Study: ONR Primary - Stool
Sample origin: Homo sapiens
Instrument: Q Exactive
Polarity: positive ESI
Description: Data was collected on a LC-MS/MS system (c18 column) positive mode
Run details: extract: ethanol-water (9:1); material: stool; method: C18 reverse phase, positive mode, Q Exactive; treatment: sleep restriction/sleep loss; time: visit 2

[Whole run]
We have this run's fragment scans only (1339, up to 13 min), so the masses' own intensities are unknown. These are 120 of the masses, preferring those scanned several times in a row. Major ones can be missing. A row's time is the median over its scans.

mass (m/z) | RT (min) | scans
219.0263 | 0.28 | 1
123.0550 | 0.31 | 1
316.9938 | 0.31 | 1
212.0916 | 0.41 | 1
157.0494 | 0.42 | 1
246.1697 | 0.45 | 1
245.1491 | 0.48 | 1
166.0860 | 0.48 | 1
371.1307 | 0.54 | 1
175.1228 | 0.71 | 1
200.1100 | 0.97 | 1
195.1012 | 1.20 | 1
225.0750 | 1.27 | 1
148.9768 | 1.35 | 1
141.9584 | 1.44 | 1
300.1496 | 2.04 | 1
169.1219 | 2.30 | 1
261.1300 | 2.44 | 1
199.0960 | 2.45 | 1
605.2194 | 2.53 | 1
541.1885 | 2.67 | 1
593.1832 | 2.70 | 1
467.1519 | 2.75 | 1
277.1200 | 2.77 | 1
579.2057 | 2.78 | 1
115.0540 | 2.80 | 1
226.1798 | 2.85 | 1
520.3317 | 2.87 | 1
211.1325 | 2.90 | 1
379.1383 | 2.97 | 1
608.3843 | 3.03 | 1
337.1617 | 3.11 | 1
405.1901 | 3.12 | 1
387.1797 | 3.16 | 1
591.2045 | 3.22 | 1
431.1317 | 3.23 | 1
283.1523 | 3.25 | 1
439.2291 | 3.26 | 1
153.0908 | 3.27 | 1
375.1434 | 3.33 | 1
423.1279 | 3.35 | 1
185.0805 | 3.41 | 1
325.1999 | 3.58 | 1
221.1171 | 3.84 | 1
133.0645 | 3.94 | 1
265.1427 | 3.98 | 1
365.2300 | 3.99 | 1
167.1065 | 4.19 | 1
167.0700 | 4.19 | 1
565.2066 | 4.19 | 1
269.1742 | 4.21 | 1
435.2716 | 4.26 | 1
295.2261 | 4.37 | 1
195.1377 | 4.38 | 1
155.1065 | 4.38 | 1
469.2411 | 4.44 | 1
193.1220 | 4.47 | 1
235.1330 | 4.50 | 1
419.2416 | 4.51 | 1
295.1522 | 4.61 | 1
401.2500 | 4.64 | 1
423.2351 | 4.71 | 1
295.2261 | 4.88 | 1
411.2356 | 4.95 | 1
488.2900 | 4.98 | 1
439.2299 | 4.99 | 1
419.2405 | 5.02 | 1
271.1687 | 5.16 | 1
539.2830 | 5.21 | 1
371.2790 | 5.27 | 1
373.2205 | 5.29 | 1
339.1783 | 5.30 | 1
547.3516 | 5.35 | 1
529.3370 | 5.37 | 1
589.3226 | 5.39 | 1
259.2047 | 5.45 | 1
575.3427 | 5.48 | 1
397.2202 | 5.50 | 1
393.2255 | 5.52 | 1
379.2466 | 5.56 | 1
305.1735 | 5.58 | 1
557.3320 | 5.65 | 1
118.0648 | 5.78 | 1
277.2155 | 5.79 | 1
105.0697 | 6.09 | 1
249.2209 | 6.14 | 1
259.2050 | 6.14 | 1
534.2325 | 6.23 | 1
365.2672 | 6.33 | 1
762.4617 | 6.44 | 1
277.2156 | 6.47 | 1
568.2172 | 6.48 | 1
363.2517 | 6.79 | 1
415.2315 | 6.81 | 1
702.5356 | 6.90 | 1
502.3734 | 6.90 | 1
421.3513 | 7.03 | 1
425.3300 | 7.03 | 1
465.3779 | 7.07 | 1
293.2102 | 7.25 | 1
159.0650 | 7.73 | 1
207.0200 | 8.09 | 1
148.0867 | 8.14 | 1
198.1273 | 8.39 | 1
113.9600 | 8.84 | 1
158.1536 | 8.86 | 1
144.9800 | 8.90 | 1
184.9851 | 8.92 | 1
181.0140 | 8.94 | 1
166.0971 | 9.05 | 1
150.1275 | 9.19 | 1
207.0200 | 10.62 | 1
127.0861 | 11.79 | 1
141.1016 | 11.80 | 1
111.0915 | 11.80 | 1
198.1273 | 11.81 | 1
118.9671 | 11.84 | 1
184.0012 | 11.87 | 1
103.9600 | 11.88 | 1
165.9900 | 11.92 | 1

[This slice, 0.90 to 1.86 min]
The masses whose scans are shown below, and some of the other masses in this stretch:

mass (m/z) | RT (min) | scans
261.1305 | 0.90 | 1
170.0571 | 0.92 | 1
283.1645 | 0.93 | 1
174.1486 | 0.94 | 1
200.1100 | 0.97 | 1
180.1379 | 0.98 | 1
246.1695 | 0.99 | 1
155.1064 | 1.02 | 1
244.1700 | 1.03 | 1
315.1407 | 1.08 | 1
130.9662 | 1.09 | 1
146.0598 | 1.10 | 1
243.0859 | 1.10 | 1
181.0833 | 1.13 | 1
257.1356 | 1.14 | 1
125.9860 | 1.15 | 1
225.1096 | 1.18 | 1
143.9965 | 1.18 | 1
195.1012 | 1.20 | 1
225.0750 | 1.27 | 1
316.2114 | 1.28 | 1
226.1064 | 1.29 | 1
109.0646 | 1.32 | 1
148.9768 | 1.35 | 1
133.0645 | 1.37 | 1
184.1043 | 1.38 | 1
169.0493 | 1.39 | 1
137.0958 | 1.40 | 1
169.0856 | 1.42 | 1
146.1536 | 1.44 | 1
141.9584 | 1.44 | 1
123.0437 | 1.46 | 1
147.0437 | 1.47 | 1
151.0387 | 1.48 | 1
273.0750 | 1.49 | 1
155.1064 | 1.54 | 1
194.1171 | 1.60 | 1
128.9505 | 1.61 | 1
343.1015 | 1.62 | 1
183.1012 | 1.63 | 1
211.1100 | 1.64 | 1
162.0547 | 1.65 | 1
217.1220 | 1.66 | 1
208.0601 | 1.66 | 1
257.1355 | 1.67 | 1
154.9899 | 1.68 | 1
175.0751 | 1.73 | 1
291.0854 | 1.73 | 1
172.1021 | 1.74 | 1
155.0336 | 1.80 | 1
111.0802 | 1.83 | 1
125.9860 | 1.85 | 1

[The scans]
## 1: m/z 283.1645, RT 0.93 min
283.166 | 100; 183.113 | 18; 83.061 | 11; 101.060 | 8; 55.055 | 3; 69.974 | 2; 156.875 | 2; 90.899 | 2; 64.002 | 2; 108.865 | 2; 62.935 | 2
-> Tentative composition C14H23N2O4+.
Peak formulas, by exact mass:
  55.055 = C4H7+
  83.061 = C4H7N2+
  101.060 = C5H9O2+
  183.113 = C9H15N2O2+
  283.166 = C14H23N2O4+ (precursor)
Ranked candidates for C14H23N2O4 [M]+:
  Cc1n(CCCCC(=O)O)cc[n+]1CCCCC(=O)O (in silico) (0.16)
  none of these (0.84)

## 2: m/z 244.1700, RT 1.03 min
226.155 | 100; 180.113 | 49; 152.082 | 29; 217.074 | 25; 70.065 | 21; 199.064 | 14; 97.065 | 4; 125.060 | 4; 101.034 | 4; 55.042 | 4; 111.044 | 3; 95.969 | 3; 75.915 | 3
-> Small ions: 70.065 C4H8N+. Possible markers: 70.065 (proline immonium).

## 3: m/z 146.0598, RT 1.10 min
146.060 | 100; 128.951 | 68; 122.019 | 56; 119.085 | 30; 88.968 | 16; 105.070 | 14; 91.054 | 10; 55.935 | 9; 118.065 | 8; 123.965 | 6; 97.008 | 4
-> Composition C9H8NO+; not identified further. This scan alone may not settle the call. Some main peaks are unassigned, so the spectrum may be mixed.

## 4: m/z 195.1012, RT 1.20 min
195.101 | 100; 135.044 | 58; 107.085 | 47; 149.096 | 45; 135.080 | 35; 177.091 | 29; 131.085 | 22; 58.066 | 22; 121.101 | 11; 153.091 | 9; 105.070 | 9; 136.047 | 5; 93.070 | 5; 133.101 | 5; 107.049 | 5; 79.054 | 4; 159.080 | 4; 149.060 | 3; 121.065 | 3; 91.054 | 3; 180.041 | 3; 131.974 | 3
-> Likely formula C11H14O3 ([M+H]+, ion C11H15O3+).
Peak formulas, by exact mass:
  79.054 = C6H7+
  91.054 = C7H7+
  93.070 = C7H9+
  105.070 = C8H9+ (C3H6O3 lost)
  107.049 = C7H7O+ (C4H8O2 lost)
  107.085 = C8H11+ (C3H4O3 lost)
  121.065 = C8H9O+ (C3H6O2 lost)
  121.101 = C9H13+ (C2H2O3 lost)
  131.085 = C10H11+ (CH2O2 + H2O lost)
  133.101 = C10H13+ (CH2O3 lost)
  135.044 = C8H7O2+ (C3H8O lost)
  135.080 = C9H11O+ (C2H4O2 lost)
  149.060 = C9H9O2+ (C2H6O lost)
  149.096 = C10H13O+ (CH2O2 lost)
  153.091 = C9H13O2+ (C2H2O lost)
  159.080 = C11H11O+ (2 H2O lost)
  177.091 = C11H13O2+ (H2O lost)
  195.101 = C11H15O3+ (precursor)
Ranked candidates for C11H14O3 [M+H]+:
  Galiellalactone, CC1C=C2C(=O)OC3CCC(C1)C23O (0.19)
  Dehydrololiolide, (R)-, CC1(C)CC(=O)CC2(C)OC(=O)C=C12 (0.06)
  4a,5-dimethyl-4,5,6,7-tetrahydroisochromene-1,3-dione, CC1CCC=C2C(=O)OC(=O)CC21C (0.04)
  8-methyl-2-oxatricyclo[6.3.0.01,5]undecane-3,9-dione, CC12CCC3CC(=O)OC31CCC2=O (0.03)
  none of these (0.68)

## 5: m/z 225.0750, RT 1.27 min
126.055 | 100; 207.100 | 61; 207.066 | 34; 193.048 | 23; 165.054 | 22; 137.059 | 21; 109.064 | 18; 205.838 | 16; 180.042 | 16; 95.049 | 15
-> Tentative composition C11H13O5+. Another ion of the same compound would help confirm this.

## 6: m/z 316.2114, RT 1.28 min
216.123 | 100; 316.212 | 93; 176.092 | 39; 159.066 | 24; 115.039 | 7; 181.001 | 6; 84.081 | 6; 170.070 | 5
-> [M+H]+ of C16H29NO5; best candidate, uncertain: COC(=O)CCC(=O)OCCN1C(C)(C)CC(O)CC1(C)C.
Peak formulas, by exact mass:
  84.081 = C5H10N+
  115.039 = C5H7O3+
  159.066 = C7H11O4+
  176.092 = C7H14NO4+
  216.123 = C10H18NO4+
  316.212 = C16H30NO5+ (precursor)
Ranked candidates for C16H29NO5 [M+H]+:
  COC(=O)CCC(=O)OCCN1C(C)(C)CC(O)CC1(C)C (0.64)
  C=C(CC(=O)OC)OOCCN1C(C)(C)CC(O)CC1(C)C (0.06)
  COC(=O)CCC(=O)OCCN1C(C)(C)CCC(O)C1(C)C (0.03)
  none of these (0.27)

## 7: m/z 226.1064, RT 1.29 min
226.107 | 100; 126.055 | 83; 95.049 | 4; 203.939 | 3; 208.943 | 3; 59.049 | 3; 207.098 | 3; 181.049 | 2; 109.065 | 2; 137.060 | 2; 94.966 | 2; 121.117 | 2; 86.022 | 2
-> Candidate ion formulas, none certain: C11H16NO4+ 0.30. Small ions: 126.055 C6H8NO2+.

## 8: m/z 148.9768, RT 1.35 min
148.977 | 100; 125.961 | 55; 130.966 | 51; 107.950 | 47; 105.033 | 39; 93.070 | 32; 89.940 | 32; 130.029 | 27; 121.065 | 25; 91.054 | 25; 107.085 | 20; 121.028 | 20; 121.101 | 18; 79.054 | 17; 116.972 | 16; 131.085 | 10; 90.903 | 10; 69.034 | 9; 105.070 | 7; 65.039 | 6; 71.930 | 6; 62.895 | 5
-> Probably not a sample metabolite as such: iron adduct ion, FeC2H7NO3+.

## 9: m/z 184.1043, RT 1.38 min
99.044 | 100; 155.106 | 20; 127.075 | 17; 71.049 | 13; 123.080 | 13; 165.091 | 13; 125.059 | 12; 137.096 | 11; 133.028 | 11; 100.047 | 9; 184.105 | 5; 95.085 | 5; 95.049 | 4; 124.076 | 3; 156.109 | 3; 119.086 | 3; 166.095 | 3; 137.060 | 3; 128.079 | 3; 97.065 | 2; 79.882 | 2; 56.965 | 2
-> Composition C10H15O3+; not identified further. The selected precursor is its M+1 isotope peak.

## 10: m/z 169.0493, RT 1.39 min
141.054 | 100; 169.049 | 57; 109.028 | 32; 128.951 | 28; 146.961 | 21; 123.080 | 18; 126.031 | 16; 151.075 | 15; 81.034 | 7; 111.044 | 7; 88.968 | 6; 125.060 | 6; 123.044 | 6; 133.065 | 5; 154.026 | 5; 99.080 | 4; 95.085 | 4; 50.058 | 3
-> Likely formula C8H8O4 ([M+H]+, ion C8H9O4+).
Peak formulas, by exact mass:
  81.034 = C5H5O+ (C3H4O3 lost)
  109.028 = C6H5O2+ (C2H4O2 lost)
  111.044 = C6H7O2+ (C2H2O2 lost)
  123.044 = C7H7O2+ (CH2O2 lost)
  125.060 = C7H9O2+ (CO2 lost)
  126.031 = C6H6O3+•
  141.054 = C7H9O3+ (CO lost)
  169.049 = C8H9O4+ (precursor)

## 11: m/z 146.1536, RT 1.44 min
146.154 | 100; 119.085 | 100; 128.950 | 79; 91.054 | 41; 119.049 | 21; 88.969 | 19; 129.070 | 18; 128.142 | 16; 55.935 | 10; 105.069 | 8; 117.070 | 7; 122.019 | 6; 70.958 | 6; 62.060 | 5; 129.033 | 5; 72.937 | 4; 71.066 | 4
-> Likely formula C8H19NO ([M+H]+, ion C8H20NO+). Some main peaks are unassigned, so the spectrum may be mixed.

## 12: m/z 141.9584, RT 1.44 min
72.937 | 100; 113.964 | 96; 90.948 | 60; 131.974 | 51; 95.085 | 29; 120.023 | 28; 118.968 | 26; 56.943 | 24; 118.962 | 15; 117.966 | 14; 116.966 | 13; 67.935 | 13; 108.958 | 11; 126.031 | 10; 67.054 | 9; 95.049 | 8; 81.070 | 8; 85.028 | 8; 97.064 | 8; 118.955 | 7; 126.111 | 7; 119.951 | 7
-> Likely inorganic or metal-containing ion.

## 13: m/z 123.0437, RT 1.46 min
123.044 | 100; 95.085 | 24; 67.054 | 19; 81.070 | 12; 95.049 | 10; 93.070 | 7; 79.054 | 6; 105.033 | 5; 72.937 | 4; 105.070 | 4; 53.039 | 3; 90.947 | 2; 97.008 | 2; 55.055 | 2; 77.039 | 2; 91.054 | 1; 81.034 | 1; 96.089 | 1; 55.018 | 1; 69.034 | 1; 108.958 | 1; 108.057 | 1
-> Likely formula C7H6O2 ([M+H]+, ion C7H7O2+).

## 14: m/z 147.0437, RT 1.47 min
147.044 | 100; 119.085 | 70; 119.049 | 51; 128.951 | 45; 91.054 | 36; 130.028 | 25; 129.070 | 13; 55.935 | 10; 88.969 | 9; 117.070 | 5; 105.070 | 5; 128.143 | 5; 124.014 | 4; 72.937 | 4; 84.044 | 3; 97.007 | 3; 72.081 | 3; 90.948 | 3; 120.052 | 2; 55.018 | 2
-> Composition C9H7O2+; not identified further.

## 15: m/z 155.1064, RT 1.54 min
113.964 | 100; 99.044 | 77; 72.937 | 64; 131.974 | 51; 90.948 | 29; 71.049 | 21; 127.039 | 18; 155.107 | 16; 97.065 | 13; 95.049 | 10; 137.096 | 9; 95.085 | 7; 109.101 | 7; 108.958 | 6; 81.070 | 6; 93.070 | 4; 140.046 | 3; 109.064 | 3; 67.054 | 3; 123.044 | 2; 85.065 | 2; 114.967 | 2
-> Likely formula C9H14O2 ([M+H]+, ion C9H15O2+). Some main peaks are unassigned, so the spectrum may be mixed.

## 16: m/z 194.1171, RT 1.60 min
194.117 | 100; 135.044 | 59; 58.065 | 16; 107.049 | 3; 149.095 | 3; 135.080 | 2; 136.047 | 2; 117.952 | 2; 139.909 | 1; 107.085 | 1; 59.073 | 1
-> Likely formula C11H16NO2 ([M]+, ion C11H16NO2+).
Peak formulas, by exact mass:
  58.065 = C3H8N+
  107.049 = C7H7O+ (C4H9NO lost)
  135.044 = C8H7O2+ (C3H9N lost)
  149.095 = C10H13O+ (CH3NO lost)
  194.117 = C11H16NO2+ (precursor)
Ranked candidates for C11H16NO2 [M]+:
  (4-carboxyphenyl)methyl-trimethylazanium, C[N+](C)(C)Cc1ccc(C(=O)O)cc1 (0.53)
  (3-carboxyphenyl)methyl-trimethylazanium, C[N+](C)(C)Cc1cccc(C(=O)O)c1 (0.06)
  none of these (0.41)

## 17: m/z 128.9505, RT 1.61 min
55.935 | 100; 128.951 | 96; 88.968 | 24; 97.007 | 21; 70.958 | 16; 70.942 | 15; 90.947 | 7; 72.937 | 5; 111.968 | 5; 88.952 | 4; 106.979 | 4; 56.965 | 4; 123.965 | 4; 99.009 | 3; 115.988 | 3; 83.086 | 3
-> Likely inorganic or metal-containing ion.

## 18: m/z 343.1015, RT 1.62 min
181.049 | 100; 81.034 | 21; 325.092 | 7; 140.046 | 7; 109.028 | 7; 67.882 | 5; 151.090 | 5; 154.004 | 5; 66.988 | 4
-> [M+H-H2O]+ of C15H20O10; a weak lead is COc1cc(C(=O)OCC2OC(O)C(O)C(O)C2O)cc(OC)c1O or something close to it. Likely class: Tannins.
Peak formulas, by exact mass:
  81.034 = C5H5O+
  109.028 = C6H5O2+
  181.049 = C9H9O4+
  325.092 = C15H17O8+ (H2O lost)

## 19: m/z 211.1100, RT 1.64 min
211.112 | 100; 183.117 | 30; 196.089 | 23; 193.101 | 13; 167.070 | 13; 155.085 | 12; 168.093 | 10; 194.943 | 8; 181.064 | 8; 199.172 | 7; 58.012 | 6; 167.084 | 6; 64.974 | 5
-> Likely formula C15H14O ([M+H]+, ion C15H15O+).
Peak formulas, by exact mass:
  155.085 = C12H11+ (C3H4O lost)
  168.093 = C13H12+•
  181.064 = C13H9O+ (C2H6 lost)
  183.117 = C14H15+ (CO lost)
  193.101 = C15H13+ (H2O lost)
  196.089 = C14H12O+•
  211.112 = C15H15O+ (precursor)

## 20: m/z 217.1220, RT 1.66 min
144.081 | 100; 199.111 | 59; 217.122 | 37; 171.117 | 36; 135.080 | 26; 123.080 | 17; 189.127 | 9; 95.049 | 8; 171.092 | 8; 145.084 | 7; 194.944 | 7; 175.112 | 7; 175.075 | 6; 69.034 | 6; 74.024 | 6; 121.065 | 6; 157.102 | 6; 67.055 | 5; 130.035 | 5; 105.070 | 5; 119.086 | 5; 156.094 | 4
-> Composition C14H17O2+; not identified further.
Peak formulas, by exact mass:
  67.055 = C5H7+
  69.034 = C4H5O+
  95.049 = C6H7O+
  105.070 = C8H9+
  119.086 = C9H11+ (C5H6O2 lost)
  121.065 = C8H9O+ (C6H8O lost)
  123.080 = C8H11O+ (C6H6O lost)
  135.080 = C9H11O+ (C5H6O lost)
  157.102 = C12H13+ (C2H4O2 lost)
  171.117 = C13H15+ (CH2O2 lost)
  175.075 = C11H11O2+ (C3H6 lost)
  175.112 = C12H15O+ (C2H2O lost)
  189.127 = C13H17O+ (CO lost)
  199.111 = C14H15O+ (H2O lost)
  217.122 = C14H17O2+ (precursor)

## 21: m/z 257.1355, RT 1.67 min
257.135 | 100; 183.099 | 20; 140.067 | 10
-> Likely formula C11H22O5 ([M+Na]+, ion C11H22NaO5+). This scan alone may not settle the call.
Peak formulas, by exact mass:
  183.099 = C8H16NaO3+ (C3H6O2 lost)
  257.135 = C11H22NaO5+ (precursor)

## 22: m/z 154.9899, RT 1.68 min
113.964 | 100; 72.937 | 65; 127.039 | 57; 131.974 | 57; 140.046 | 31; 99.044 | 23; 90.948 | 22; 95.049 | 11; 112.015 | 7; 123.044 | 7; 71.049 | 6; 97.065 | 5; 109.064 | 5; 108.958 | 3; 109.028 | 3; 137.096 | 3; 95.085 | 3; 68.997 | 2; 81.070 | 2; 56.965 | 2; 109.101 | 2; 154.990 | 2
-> Likely inorganic or metal-containing ion.

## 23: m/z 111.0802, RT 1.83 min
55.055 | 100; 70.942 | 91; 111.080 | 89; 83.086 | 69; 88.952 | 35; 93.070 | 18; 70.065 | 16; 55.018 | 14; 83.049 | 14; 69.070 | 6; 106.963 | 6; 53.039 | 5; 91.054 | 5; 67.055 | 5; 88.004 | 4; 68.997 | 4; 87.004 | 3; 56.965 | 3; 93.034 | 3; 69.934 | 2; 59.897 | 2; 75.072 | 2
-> Neutral losses: H2O to 93.070, CO to 83.086, C2H4 to 83.049, C4H8 to 55.018. Small ions: 93.070 C7H9+, 83.086 C6H11+, 83.049 C5H7O+, 70.065 C4H8N+, 69.070 C5H9+, 55.055 C4H7+, 55.018 C3H3O+, 53.039 C4H5+. Possible markers: 70.065 (proline immonium).

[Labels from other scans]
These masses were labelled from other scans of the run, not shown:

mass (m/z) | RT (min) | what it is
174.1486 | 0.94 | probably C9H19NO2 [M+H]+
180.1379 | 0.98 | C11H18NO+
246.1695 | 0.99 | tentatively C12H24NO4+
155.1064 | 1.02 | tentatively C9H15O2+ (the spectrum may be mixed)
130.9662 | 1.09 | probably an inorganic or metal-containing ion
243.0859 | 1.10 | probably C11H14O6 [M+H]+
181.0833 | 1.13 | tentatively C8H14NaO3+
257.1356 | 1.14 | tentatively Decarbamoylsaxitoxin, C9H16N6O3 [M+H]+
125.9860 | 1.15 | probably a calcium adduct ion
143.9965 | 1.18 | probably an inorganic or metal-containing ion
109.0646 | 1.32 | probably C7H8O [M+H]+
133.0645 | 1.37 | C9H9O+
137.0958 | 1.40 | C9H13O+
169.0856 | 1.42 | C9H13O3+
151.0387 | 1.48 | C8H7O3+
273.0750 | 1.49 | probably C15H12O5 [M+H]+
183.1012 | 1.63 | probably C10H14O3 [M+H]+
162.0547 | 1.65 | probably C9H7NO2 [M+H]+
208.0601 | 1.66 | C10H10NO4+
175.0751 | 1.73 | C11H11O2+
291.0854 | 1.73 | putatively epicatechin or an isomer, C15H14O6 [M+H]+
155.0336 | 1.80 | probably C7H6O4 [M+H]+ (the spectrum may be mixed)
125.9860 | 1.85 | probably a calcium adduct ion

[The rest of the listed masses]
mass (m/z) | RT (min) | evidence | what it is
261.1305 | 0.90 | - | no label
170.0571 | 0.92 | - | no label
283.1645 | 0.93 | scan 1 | tentatively C14H23N2O4+
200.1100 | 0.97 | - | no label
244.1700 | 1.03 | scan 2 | no label
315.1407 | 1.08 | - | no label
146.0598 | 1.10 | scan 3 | probably C9H8NO+ (the spectrum may be mixed)
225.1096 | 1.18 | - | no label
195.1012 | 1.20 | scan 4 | probably C11H14O3 [M+H]+
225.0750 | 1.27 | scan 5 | tentatively C11H13O5+
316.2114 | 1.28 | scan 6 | tentatively COC(=O)CCC(=O)OCCN1C(C)(C)CC(O)CC1(C)C, C16H29NO5 [M+H]+, usually a lab contaminant
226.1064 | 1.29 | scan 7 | no label
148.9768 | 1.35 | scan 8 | probably an iron adduct ion
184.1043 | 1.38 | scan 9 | perhaps an isotope peak of C10H15O3+
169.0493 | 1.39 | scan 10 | probably C8H8O4 [M+H]+
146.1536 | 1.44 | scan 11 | probably C8H19NO [M+H]+ (the spectrum may be mixed)
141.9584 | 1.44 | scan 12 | probably an inorganic or metal-containing ion
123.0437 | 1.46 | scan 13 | probably C7H6O2 [M+H]+
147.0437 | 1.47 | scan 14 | probably C9H7O2+
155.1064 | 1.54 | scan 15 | probably C9H14O2 [M+H]+ (the spectrum may be mixed)
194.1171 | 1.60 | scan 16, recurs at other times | probably C11H16NO2 [M]+ (perhaps background, or a peak's tail)
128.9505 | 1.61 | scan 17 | probably an inorganic or metal-containing ion
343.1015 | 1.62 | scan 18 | tentatively COc1cc(C(=O)OCC2OC(O)C(O)C(O)C2O)cc(OC)c1O or an isomer, C15H20O10 [M+H-H2O]+
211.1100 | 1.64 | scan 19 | probably C15H14O [M+H]+
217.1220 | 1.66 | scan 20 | C14H17O2+
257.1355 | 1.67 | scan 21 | probably C11H22O5 [M+Na]+
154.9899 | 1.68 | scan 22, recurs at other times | probably an inorganic or metal-containing ion (perhaps background, or a peak's tail)
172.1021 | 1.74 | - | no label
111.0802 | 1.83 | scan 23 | no label